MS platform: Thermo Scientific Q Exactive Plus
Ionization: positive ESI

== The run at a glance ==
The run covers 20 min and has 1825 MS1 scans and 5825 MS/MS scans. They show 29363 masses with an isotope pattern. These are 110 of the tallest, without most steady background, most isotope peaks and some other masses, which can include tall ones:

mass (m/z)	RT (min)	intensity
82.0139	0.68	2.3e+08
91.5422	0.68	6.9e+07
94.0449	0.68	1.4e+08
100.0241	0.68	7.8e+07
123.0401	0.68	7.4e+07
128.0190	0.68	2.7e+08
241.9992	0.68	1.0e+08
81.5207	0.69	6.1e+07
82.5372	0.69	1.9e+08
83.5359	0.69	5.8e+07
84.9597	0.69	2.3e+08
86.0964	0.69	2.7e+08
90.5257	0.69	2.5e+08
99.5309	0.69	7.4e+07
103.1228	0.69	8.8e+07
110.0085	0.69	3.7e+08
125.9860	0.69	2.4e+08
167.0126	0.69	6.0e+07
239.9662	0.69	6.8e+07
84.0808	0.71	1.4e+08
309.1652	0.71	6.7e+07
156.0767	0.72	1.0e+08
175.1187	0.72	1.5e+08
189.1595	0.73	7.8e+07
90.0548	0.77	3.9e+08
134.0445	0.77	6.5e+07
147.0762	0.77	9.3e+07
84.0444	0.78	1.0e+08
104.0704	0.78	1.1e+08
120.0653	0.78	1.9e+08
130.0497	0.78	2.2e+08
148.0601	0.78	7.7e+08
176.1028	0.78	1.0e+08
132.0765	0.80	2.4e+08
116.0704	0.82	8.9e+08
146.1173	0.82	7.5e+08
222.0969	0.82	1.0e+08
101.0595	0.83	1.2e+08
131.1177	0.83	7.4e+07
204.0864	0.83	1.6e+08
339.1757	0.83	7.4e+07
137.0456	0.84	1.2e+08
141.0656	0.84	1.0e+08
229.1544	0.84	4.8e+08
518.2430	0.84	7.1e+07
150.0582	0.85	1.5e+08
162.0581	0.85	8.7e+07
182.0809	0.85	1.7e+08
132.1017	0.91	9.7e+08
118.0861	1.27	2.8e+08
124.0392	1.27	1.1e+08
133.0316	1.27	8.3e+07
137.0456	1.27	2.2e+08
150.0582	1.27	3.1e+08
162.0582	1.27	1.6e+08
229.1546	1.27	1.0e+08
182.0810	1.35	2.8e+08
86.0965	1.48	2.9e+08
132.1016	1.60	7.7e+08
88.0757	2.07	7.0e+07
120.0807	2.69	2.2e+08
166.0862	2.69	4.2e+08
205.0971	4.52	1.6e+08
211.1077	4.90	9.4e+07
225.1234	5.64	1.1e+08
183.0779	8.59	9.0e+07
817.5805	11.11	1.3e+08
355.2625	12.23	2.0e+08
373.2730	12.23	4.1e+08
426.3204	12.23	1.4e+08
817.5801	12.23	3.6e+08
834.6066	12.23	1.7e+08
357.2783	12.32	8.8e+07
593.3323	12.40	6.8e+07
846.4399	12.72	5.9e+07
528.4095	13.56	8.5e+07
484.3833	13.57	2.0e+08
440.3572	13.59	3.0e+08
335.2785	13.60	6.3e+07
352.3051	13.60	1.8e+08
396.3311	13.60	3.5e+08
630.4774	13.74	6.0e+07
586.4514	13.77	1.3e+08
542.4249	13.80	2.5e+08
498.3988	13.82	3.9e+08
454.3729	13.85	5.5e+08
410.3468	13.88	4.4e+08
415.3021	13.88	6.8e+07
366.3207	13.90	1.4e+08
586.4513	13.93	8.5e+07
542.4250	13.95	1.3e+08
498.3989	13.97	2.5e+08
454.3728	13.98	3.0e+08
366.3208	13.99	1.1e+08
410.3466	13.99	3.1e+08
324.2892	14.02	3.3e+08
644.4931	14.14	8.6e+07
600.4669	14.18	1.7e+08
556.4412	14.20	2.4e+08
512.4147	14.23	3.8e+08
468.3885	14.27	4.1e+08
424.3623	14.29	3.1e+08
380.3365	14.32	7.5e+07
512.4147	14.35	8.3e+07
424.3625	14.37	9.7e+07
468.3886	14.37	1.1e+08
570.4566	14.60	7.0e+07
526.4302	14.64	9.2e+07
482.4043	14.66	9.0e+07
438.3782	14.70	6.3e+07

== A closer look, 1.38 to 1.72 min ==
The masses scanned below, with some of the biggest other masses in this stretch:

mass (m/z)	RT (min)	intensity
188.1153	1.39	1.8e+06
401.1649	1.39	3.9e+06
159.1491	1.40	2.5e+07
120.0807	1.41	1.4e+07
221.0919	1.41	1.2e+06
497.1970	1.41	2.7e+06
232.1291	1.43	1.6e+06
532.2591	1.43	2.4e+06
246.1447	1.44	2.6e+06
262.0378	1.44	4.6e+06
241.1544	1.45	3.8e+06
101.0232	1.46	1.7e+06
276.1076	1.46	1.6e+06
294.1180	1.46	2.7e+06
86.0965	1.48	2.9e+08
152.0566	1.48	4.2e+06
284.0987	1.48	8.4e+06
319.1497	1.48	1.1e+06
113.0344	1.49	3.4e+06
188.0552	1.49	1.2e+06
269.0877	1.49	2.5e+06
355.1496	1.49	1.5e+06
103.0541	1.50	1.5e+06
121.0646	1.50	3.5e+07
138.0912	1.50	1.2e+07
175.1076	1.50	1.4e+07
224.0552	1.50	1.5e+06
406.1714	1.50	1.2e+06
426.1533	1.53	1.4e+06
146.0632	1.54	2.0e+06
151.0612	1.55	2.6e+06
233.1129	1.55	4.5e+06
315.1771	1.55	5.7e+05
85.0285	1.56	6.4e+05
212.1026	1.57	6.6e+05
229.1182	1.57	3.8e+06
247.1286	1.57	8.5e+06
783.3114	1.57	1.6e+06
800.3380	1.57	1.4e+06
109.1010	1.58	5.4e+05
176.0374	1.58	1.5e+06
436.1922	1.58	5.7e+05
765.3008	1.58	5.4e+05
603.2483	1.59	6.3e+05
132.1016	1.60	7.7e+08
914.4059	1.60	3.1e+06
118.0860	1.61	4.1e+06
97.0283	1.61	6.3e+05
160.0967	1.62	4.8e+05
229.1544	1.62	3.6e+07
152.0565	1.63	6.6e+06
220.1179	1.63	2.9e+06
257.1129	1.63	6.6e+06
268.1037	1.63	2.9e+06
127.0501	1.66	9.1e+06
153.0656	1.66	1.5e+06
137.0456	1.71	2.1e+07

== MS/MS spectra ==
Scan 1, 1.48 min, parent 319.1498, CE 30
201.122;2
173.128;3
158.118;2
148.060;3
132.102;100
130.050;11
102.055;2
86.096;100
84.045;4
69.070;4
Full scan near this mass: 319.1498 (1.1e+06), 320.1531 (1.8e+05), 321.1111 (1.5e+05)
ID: Likely formula C13H22N2O7 ([M+H]+, ion C13H23N2O7+). Class: Carboxylic acids and derivatives.
Annotated peaks:
- 132.102 = C6H14NO2+
- 130.050 = C5H8NO3+
- 86.096 = C5H12N+
- 69.070 = C5H9+

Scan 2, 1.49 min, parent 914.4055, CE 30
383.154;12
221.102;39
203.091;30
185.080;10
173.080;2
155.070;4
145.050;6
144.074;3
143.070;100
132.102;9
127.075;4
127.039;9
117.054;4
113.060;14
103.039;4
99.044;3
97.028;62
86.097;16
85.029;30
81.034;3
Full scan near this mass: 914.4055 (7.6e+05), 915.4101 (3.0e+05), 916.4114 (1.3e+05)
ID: By mass alone: 143.070 C7H11O3+, 132.102 C6H14NO2+, 113.060 C6H9O2+, 97.028 C5H5O2+, 86.097 C5H12N+, 85.029 C4H5O2+. Possible markers: 86.097 (leucine or isoleucine immonium).

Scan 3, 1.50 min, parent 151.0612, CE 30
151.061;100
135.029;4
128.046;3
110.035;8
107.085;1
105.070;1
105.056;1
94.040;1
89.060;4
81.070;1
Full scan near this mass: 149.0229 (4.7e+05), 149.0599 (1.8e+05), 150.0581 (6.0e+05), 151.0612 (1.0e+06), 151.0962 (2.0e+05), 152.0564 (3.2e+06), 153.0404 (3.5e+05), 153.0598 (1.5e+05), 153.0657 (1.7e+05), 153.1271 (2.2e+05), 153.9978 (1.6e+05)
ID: Ion formula C6H7N4O+; adduct and structure open. Class: Imidazopyrimidines.
Annotated peaks:
- 151.061 = C6H7N4O+ (precursor)
- 135.029 = C5H3N4O+ (CH4 lost)
- 110.035 = C4H4N3O+ (C2H3N lost)
- 94.040 = C4H4N3+ (C2H3NO lost)

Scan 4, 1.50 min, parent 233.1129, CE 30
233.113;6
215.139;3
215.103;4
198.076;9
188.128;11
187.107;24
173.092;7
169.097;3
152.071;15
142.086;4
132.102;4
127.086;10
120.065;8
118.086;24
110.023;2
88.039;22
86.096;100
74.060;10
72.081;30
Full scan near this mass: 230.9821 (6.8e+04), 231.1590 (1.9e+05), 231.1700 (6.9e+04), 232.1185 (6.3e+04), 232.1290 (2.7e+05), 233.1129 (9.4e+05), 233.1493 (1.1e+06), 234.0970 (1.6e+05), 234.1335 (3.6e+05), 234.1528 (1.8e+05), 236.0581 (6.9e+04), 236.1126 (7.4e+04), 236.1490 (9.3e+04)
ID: Likely formula C9H16N2O5 ([M+H]+, ion C9H17N2O5+). Class: Carboxylic acids and derivatives.
Annotated peaks:
- 233.113 = C9H17N2O5+ (precursor)
- 198.076 = C9H12NO4+ (H2O + NH3 lost)
- 187.107 = C8H15N2O3+ (CH2O2 lost)
- 173.092 = C7H13N2O3+ (C2H4O2 lost)
- 152.071 = C8H10NO2+
- 142.086 = C7H12NO2+ (C2H5NO3 lost)
- 132.102 = C6H14NO2+
- 127.086 = C6H11N2O+
- 120.065 = C4H10NO3+
- 118.086 = C5H12NO2+
- 88.039 = C3H6NO2+
- 86.096 = C5H12N+
- 74.060 = C3H8NO+
- 72.081 = C4H10N+
Candidates for C9H16N2O5 [M+H]+, with the chance of each:
- Aspartyl-Valine, CC(C)C(NC(=O)C(N)CC(=O)O)C(=O)O, p=0.18
- something else, p=0.82

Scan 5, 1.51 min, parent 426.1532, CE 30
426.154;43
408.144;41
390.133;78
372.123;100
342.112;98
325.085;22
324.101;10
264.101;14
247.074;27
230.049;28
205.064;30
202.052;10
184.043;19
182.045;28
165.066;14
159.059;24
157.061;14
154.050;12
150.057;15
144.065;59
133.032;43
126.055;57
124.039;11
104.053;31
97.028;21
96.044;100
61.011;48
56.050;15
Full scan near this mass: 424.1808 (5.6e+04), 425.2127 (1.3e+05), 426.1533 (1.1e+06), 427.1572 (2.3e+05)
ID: Likely formula C15H27N3O9S ([M+H]+, ion C15H28N3O9S+).
Annotated peaks:
- 426.154 = C15H28N3O9S+ (precursor)
- 408.144 = C15H26N3O8S+ (H2O lost)
- 390.133 = C15H24N3O7S+ (2 H2O lost)
- 372.123 = C15H22N3O6S+ (3 H2O lost)
- 342.112 = C14H20N3O5S+
- 325.085 = C14H17N2O5S+
- 324.101 = C14H18N3O4S+
- 264.101 = C9H18N3O4S+
- 247.074 = C9H15N2O4S+
- 230.049 = C9H12NO4S+
- 184.043 = C8H10NO2S+
- 182.045 = C8H8NO4+
- 165.066 = C8H9N2O2+
- 159.059 = C6H11N2OS+
- 157.061 = C6H9N2O3+
- 154.050 = C7H8NO3+
- 150.057 = C5H12NO2S+
- 144.065 = C6H10NO3+
- 133.032 = C5H9O2S+
- 126.055 = C6H8NO2+
- 124.039 = C6H6NO2+
- 104.053 = C4H10NS+
- 97.028 = C5H5O2+
- 96.044 = C5H6NO+
- 61.011 = C2H5S+
- 56.050 = C3H6N+

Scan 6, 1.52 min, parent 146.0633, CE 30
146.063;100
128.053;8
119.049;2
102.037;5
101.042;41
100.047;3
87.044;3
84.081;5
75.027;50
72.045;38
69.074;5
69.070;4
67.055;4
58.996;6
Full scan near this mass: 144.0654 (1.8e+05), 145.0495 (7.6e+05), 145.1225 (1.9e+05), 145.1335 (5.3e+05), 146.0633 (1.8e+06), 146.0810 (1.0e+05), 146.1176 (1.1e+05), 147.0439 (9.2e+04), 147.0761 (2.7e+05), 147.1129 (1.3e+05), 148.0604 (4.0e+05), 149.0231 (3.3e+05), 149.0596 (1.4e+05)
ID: Ion formula C6H12NOS+; adduct and structure open.
Annotated peaks:
- 146.063 = C6H12NOS+ (precursor)
- 128.053 = C6H10NS+ (H2O lost)
- 102.037 = C4H8NS+ (C2H4O lost)
- 101.042 = C5H9S+ (CH3NO lost)
- 84.081 = C5H10N+ (CH2OS lost)
- 75.027 = C3H7S+ (C3H5NO lost)
- 72.045 = C3H6NO+ (C3H6S lost)
- 69.070 = C5H9+ (CH3NOS lost)
- 67.055 = C5H7+ (CH5NOS lost)
- 58.996 = C2H3S+ (C4H9NO lost)

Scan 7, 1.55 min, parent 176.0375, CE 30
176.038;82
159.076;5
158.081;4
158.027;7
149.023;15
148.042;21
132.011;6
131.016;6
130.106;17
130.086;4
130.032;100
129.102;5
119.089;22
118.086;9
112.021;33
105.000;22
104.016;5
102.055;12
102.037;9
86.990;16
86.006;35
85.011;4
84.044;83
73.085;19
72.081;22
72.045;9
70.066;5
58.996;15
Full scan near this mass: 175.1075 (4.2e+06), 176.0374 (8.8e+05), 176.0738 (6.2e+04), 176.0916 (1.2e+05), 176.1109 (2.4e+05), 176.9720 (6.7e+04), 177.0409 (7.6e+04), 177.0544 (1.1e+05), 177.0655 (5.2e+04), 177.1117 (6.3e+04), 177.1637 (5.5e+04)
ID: Ion formula C6H10NO3S+; adduct and structure open. Class: Carboxylic acids and derivatives.
Annotated peaks:
- 176.038 = C6H10NO3S+ (precursor)
- 158.027 = C6H8NO2S+ (H2O lost)
- 148.042 = C5H10NO2S+ (CO lost)
- 132.011 = C4H6NO2S+ (C2H4O lost)
- 131.016 = C5H7O2S+ (CH3NO lost)
- 130.032 = C5H8NOS+ (CH2O2 lost)
- 112.021 = C5H6NS+ (CH2O2 + H2O lost)
- 105.000 = C3H5O2S+ (C3H5NO lost)
- 104.016 = C3H6NOS+ (C3H4O2 lost)
- 102.055 = C4H8NO2+ (C2H2OS lost)
- 102.037 = C4H8NS+ (C2H2O3 lost)
- 86.990 = C3H3OS+ (C3H7NO2 lost)
- 86.006 = C3H4NS+ (C3H6O3 lost)
- 85.011 = C4H5S+ (C2H5NO3 lost)
- 84.044 = C4H6NO+ (C2H4O2S lost)
- 72.081 = C4H10N+
- 72.045 = C3H6NO+
- 70.066 = C4H8N+
- 58.996 = C2H3S+

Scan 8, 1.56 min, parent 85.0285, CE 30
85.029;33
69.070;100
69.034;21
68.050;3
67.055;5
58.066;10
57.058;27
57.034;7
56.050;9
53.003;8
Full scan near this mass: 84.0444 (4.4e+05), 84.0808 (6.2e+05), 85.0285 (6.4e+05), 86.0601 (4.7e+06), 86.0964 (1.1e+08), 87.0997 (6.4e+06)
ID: Ion formula C4H5O2+; adduct and structure open. May be an in-source fragment. Some main peaks are unassigned, so the spectrum may be mixed.

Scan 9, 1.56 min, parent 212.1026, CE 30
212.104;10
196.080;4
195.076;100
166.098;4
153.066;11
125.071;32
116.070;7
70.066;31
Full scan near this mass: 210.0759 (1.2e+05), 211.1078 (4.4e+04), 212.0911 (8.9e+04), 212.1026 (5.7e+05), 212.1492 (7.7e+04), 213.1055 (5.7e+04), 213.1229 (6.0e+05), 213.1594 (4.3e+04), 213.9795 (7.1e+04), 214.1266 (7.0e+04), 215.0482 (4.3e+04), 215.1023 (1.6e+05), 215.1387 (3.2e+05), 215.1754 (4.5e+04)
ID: Likely formula C9H13N3O3 ([M+H]+, ion C9H14N3O3+). Class: Carboxylic acids and derivatives.
Annotated peaks:
- 212.104 = C9H14N3O3+ (precursor)
- 195.076 = C9H11N2O3+ (NH3 lost)
- 153.066 = C7H9N2O2+ (C2H5NO lost)
- 125.071 = C6H9N2O+ (C3H5NO2 lost)
- 116.070 = C5H10NO2+ (C4H4N2O lost)
- 70.066 = C4H8N+
Candidates for C9H13N3O3 [M+H]+, with the chance of each:
- NC(=O)CC1NC(=O)C2CCCN2C1=O (in silico), p=0.12
- something else, p=0.88

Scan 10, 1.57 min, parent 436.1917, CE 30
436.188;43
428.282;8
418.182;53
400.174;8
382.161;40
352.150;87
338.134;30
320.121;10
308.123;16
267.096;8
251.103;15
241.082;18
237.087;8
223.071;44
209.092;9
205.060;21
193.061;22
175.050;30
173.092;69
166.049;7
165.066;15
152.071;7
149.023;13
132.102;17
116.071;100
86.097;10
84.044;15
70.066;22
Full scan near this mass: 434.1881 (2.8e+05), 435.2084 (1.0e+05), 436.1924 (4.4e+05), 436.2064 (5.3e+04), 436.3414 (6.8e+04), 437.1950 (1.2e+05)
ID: Likely formula C17H29N3O10 ([M+H]+, ion C17H30N3O10+).
Annotated peaks:
- 436.188 = C17H30N3O10+ (precursor)
- 418.182 = C17H28N3O9+ (H2O lost)
- 382.161 = C17H24N3O7+ (3 H2O lost)
- 352.150 = C16H22N3O6+
- 338.134 = C15H20N3O6+
- 320.121 = C12H20N2O8+•
- 308.123 = C14H18N3O5+
- 241.082 = C10H13N2O5+
- 237.087 = C11H13N2O4+
- 223.071 = C10H11N2O4+
- 209.092 = C10H13N2O3+
- 205.060 = C10H9N2O3+
- 193.061 = C9H9N2O3+
- 175.050 = C9H7N2O2+
- 173.092 = C7H13N2O3+
- 166.049 = C8H8NO3+
- 165.066 = C8H9N2O2+
- 152.071 = C8H10NO2+
- 149.023 = C8H5O3+
- 132.102 = C6H14NO2+
- 116.071 = C5H10NO2+
- 86.097 = C5H12N+
- 84.044 = C4H6NO+
- 70.066 = C4H8N+
Candidates for C17H29N3O10 [M+H]+, with the chance of each:
- CC(O)C(NCC(=O)C(O)C(O)C(O)CO)C(=O)NCC(=O)N1CCCC1C(=O)O (in silico), p=0.10
- something else, p=0.90

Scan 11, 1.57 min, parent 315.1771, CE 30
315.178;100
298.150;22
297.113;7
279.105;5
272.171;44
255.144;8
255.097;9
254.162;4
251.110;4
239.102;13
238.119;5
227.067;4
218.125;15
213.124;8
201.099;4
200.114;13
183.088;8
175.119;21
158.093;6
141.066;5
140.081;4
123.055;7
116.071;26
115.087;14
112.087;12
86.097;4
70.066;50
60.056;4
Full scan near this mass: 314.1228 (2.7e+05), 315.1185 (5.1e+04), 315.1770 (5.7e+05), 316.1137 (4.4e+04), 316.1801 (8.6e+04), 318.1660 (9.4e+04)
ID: Likely formula C12H22N6O4 ([M+H]+, ion C12H23N6O4+). Class: Polypeptides.
Annotated peaks:
- 315.178 = C12H23N6O4+ (precursor)
- 298.150 = C12H20N5O4+ (NH3 lost)
- 272.171 = C11H22N5O3+ (HNCO lost)
- 255.144 = C11H19N4O3+ (CH4N2O lost)
- 255.097 = C9H13N5O4+•
- 254.162 = C11H20N5O2+ (CH3NO2 lost)
- 238.119 = C11H16N3O3+ (CH7N3O lost)
- 218.125 = C7H16N5O3+ (C5H7NO lost)
- 213.124 = C10H17N2O3+
- 201.099 = C7H13N4O3+
- 200.114 = C7H14N5O2+
- 183.088 = C7H11N4O2+
- 175.119 = C6H15N4O2+
- 158.093 = C6H12N3O2+
- 141.066 = C6H9N2O2+
- 140.081 = C6H10N3O+
- 123.055 = C6H7N2O+
- 116.071 = C5H10NO2+
- 115.087 = C5H11N2O+
- 112.087 = C5H10N3+
- 86.097 = C5H12N+
- 70.066 = C4H8N+

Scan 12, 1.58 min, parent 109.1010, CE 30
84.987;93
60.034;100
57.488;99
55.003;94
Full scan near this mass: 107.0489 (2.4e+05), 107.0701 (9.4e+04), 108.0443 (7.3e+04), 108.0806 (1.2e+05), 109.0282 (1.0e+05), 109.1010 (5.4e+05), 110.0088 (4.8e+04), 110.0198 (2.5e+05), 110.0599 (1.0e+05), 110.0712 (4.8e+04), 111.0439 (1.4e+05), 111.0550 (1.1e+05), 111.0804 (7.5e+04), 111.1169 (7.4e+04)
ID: Best ion formula, uncertain: C8H13+. May be an in-source fragment. Some main peaks are unassigned, so the spectrum may be mixed.

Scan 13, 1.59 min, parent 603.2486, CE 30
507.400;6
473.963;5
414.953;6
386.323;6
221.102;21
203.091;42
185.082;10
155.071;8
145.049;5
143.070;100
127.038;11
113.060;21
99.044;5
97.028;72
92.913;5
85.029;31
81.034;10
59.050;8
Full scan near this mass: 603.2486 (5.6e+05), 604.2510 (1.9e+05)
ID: Likely formula C24H42O17 ([M+H]+, ion C24H43O17+).
Annotated peaks:
- 221.102 = C9H17O6+
- 203.091 = C9H15O5+
- 155.071 = C8H11O3+
- 145.049 = C6H9O4+
- 143.070 = C7H11O3+
- 127.038 = C6H7O3+
- 113.060 = C6H9O2+
- 99.044 = C5H7O2+
- 97.028 = C5H5O2+
- 85.029 = C4H5O2+
- 81.034 = C5H5O+
- 59.050 = C3H7O+

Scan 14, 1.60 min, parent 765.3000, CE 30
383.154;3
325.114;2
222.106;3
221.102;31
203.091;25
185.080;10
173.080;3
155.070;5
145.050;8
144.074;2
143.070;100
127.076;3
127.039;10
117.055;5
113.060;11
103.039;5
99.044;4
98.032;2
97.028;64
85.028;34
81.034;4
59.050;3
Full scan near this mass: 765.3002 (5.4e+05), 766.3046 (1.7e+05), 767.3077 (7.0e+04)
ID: By mass alone: 155.070 C8H11O3+, 143.070 C7H11O3+, 113.060 C6H9O2+, 97.028 C5H5O2+, 85.028 C4H5O2+.

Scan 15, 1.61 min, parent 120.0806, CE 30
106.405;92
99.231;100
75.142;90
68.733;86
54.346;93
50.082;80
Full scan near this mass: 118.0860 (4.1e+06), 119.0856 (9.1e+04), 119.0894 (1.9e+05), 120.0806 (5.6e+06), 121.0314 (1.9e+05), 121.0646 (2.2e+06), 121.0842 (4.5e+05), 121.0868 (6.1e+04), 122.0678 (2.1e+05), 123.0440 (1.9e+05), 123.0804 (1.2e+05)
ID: Best ion formula, uncertain: C8H10N+. May be an in-source fragment. Some main peaks are unassigned, so the spectrum may be mixed.

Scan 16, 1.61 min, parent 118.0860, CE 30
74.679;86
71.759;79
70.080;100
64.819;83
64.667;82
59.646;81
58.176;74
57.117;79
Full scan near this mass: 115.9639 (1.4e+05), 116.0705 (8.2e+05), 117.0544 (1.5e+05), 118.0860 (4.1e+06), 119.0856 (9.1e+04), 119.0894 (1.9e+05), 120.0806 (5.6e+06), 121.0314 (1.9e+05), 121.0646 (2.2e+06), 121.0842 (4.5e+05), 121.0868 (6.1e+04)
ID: Best ion formula, uncertain: C5H12NO2+. A better scan would help confirm this. Some main peaks are unassigned, so the spectrum may be mixed.

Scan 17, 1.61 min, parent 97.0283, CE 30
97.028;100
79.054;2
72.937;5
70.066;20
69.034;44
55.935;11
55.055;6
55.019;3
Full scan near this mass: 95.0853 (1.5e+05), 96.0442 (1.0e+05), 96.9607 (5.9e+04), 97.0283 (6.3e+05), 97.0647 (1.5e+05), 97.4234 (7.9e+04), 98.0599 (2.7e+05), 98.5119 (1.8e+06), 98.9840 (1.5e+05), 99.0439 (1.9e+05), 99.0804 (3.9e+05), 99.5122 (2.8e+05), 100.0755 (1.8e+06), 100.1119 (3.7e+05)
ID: Mass differences fit CO to 69.034. By mass alone: 69.034 C4H5O+, 55.019 C3H3O+.

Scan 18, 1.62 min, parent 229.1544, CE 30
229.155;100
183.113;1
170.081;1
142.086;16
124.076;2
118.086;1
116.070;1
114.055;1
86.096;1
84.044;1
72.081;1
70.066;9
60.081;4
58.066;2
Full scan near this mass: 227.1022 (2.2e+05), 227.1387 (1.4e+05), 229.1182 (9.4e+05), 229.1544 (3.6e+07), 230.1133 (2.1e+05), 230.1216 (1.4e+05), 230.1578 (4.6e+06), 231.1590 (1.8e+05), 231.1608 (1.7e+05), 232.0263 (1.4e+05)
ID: [M]+ of C11H21N2O3; best candidate, uncertain: Tmap, CC(C(=O)N1CCCC1C(=O)[O-])[N+](C)(C)C. Class: Carboxylic acids and derivatives.
Annotated peaks:
- 229.155 = C11H21N2O3+ (precursor)
- 183.113 = C9H15N2O2+ (C2H6O lost)
- 170.081 = C8H12NO3+ (C3H9N lost)
- 142.086 = C7H12NO2+ (C4H9NO lost)
- 124.076 = C7H10NO+
- 118.086 = C5H12NO2+
- 116.070 = C5H10NO2+
- 114.055 = C5H8NO2+
- 86.096 = C5H12N+
- 84.044 = C4H6NO+
- 72.081 = C4H10N+
- 70.066 = C4H8N+
- 60.081 = C3H10N+
- 58.066 = C3H8N+
Candidates for C11H20N2O3 [M]+, with the chance of each:
- Tmap, CC(C(=O)N1CCCC1C(=O)[O-])[N+](C)(C)C, p=0.70
- something else, p=0.30

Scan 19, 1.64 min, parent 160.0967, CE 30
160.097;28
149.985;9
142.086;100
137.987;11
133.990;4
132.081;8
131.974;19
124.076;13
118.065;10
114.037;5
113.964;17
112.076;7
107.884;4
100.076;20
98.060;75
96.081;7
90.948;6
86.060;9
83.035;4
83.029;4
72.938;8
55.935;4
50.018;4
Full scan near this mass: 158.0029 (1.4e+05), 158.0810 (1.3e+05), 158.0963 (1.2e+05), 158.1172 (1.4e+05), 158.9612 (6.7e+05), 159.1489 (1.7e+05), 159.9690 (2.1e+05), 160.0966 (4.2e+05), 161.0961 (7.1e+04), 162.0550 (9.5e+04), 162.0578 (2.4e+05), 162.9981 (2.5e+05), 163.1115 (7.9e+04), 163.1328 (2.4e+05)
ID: Likely formula C7H13NO3 ([M+H]+, ion C7H14NO3+). Class: Pyrrolidines.
Annotated peaks:
- 160.097 = C7H14NO3+ (precursor)
- 142.086 = C7H12NO2+ (H2O lost)
- 124.076 = C7H10NO+ (2 H2O lost)
- 112.076 = C6H10NO+ (CH4O2 lost)
- 100.076 = C5H10NO+ (C2H4O2 lost)
- 98.060 = C5H8NO+ (C2H6O2 lost)
- 96.081 = C6H10N+ (CH2O2 + H2O lost)
- 86.060 = C4H8NO+ (C3H6O2 lost)
Candidates for C7H13NO3 [M+H]+, with the chance of each:
- 1-(2,3-dihydroxypropyl)pyrrolidin-2-one, O=C1CCCN1CC(O)CO (in silico), p=0.17
- something else, p=0.83

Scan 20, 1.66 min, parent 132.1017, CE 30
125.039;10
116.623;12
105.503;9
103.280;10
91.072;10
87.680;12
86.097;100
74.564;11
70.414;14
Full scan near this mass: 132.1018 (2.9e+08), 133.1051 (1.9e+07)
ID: Likely formula C6H13NO2 ([M+H]+, ion C6H14NO2+). Class: Carboxylic acids and derivatives.
Annotated peaks:
- 86.097 = C5H12N+ (CH2O2 lost)
Candidates for C6H13NO2 [M+H]+, with the chance of each:
- Isoleucine, CCC(C)C(N)C(=O)O, p=0.27
- Leucine, CC(C)CC(N)C(=O)O, p=0.05
- something else, p=0.68

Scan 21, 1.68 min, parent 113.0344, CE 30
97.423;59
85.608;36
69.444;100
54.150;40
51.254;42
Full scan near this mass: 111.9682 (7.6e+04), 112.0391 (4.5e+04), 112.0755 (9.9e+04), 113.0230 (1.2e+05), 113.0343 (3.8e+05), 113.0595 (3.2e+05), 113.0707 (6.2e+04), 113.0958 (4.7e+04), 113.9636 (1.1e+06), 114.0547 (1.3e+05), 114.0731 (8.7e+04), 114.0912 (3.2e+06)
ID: Best ion formula, uncertain: C4H5N2O2+. A better scan would help confirm this. Some main peaks are unassigned, so the spectrum may be mixed. The spectrum may be mixed.

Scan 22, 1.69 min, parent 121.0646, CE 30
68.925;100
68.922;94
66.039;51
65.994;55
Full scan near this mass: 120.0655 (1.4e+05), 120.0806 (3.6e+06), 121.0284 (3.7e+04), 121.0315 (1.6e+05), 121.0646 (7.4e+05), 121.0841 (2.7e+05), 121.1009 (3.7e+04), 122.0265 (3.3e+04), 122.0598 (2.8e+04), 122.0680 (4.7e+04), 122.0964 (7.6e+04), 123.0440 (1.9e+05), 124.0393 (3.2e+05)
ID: Best ion formula, uncertain: C8H9O+. Some main peaks are unassigned, so the spectrum may be mixed.

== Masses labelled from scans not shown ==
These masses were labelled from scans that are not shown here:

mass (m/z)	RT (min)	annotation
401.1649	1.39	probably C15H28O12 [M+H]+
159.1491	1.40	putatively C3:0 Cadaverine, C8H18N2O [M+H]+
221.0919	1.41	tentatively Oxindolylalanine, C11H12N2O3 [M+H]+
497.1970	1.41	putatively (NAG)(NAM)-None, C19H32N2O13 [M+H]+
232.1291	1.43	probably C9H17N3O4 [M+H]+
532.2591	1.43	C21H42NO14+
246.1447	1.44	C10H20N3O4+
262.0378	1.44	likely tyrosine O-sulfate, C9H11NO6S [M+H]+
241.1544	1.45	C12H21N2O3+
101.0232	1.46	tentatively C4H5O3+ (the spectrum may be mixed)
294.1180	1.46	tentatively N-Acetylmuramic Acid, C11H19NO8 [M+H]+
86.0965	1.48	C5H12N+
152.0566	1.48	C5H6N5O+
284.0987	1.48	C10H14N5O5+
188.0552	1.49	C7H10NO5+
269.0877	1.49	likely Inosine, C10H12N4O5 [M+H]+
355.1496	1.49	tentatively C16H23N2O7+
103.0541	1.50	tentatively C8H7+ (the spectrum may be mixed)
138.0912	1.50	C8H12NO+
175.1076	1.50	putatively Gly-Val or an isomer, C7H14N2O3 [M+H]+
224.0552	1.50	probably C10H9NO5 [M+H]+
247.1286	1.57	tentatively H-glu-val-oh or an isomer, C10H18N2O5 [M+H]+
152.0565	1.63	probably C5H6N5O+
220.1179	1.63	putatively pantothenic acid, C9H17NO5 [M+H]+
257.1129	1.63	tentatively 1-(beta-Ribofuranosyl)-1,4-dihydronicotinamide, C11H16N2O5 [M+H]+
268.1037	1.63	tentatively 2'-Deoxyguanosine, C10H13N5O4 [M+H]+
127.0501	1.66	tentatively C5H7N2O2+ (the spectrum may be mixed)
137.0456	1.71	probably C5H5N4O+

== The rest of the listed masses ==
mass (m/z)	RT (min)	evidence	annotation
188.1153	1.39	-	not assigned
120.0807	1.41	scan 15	tentatively C8H10N+ (the spectrum may be mixed)
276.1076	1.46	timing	probably [M+H-H2O]+ of the molecule that gives 294.1180 (tentatively N-Acetylmuramic Acid)
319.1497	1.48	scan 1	probably C13H22N2O7 [M+H]+
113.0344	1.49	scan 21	tentatively C4H5N2O2+ (the spectrum may be mixed)
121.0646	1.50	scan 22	tentatively C8H9O+ (the spectrum may be mixed)
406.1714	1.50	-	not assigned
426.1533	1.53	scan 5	probably C15H27N3O9S [M+H]+
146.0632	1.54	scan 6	C6H12NOS+
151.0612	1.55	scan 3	C6H7N4O+
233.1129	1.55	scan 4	probably C9H16N2O5 [M+H]+
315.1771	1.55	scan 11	probably C12H22N6O4 [M+H]+
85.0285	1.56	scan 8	probably C4H5O2+ (the spectrum may be mixed)
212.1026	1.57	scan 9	probably C9H13N3O3 [M+H]+
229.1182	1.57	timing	probably [M+H-H2O]+ of the molecule that gives 247.1286 (tentatively H-glu-val-oh or an isomer)
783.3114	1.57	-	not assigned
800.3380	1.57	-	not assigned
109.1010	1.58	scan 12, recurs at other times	tentatively C8H13+ (the spectrum may be mixed) (perhaps background, or a peak's tail)
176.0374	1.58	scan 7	C6H10NO3S+
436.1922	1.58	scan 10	probably C17H29N3O10 [M+H]+
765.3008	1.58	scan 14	not assigned
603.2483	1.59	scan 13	probably C24H42O17 [M+H]+
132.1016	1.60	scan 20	probably C6H13NO2 [M+H]+
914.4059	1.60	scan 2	not assigned
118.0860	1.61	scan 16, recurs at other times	tentatively C5H12NO2+ (the spectrum may be mixed) (perhaps background, or a peak's tail)
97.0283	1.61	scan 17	not assigned
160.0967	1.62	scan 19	probably C7H13NO3 [M+H]+
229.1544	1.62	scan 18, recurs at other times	tentatively Tmap, C11H21N2O3 [M]+ (perhaps background, or a peak's tail)
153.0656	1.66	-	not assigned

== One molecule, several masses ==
- At 1.46 min, 2 masses probably come from one molecule, tentatively N-Acetylmuramic Acid (C11H19NO8): 294.1180 [M+H]+ and 276.1076 [M+H-H2O]+.
- At 1.57 min, 2 masses probably come from one molecule, tentatively H-glu-val-oh or an isomer (C10H18N2O5): 247.1286 [M+H]+ and 229.1182 [M+H-H2O]+.